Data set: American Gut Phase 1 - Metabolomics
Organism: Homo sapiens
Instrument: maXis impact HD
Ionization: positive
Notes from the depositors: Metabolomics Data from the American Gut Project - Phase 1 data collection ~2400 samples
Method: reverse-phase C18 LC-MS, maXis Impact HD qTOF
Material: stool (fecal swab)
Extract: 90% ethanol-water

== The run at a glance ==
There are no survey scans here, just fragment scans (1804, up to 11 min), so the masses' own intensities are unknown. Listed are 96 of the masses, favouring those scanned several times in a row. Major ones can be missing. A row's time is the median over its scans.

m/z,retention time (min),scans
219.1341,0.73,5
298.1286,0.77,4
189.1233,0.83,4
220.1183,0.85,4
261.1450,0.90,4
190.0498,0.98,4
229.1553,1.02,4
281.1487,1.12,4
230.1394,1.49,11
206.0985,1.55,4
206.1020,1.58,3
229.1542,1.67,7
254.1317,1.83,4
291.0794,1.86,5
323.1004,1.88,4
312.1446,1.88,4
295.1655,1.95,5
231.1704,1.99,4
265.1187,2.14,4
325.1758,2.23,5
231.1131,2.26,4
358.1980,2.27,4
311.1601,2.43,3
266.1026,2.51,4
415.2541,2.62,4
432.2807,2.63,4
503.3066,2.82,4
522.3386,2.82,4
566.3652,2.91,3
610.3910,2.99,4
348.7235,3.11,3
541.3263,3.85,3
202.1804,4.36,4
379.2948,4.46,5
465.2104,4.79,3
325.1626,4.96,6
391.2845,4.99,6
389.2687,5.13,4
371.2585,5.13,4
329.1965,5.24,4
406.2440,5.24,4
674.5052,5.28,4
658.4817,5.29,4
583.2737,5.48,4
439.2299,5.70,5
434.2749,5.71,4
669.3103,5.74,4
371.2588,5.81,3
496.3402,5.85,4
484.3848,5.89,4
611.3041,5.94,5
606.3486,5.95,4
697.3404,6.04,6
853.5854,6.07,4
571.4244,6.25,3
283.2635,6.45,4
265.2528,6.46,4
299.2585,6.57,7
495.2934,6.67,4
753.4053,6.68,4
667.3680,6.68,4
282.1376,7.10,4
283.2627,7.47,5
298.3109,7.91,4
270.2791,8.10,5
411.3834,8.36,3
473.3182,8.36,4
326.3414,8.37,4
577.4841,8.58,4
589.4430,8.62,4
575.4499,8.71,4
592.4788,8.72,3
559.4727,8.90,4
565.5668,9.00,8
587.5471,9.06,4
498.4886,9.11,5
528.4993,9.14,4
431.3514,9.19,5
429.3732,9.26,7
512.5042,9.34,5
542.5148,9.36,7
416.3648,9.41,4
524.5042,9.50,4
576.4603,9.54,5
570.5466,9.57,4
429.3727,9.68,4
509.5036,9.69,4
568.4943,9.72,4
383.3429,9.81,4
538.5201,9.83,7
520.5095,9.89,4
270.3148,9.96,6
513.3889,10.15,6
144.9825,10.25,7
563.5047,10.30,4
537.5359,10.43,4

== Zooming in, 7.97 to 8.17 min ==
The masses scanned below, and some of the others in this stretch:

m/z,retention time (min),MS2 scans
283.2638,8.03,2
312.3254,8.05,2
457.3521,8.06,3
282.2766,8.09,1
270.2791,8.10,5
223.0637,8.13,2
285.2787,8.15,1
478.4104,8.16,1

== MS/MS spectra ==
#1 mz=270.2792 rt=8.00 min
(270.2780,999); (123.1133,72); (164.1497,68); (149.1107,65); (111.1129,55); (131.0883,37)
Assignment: Ion formula probably C17H36NO+.

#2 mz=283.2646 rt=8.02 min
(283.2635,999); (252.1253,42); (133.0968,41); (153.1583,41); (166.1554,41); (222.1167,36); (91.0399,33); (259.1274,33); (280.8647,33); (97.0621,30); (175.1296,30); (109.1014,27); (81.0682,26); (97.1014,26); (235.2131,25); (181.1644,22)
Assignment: Ion formula probably C18H35O2+. This scan alone may not settle the call.

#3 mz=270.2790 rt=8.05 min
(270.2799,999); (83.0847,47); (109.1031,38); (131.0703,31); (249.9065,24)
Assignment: Ion formula C17H36NO+; adduct and structure open.

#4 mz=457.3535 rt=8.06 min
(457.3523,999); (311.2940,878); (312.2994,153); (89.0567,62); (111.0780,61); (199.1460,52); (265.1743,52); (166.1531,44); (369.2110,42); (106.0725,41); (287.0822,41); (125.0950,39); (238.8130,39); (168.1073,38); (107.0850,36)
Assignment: Ion formula probably C26H49O6+. This scan alone may not settle the call. Confidence 0.81.
Peak formulas, by exact mass: 457.3523 = precursor; 311.2940 = C20H39O2+; 125.0950 = C8H13O+; 107.0850 = C8H11+

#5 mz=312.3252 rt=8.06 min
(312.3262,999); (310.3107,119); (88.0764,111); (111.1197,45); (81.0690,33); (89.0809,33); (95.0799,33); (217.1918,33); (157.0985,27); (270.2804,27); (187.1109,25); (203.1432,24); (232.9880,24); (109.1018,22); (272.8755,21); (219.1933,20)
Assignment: Ion formula C20H42NO+; adduct and structure open. This scan alone may not settle the call.

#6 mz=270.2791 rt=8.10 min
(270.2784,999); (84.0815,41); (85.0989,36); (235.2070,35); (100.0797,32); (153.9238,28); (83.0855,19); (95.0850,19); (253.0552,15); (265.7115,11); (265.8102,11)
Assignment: Ion formula probably C17H36NO+.

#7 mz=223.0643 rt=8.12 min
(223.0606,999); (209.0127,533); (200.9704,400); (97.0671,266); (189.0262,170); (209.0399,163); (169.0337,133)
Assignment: Likely siloxane background ion. This scan alone may not settle the call. Confidence 0.93.

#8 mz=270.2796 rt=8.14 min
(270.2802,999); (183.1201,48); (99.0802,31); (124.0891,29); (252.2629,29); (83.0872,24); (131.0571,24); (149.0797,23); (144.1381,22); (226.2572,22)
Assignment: Ion formula probably C17H36NO+.

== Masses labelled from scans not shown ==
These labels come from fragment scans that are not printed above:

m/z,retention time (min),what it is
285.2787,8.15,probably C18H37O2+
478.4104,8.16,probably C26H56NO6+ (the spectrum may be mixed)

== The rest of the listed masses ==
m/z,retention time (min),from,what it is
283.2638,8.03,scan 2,tentatively C18H35O2+
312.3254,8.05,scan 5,probably C20H42NO+
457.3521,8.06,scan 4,tentatively C26H49O6+
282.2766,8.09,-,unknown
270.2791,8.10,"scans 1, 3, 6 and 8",tentatively C17H36NO+
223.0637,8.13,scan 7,probably a siloxane background ion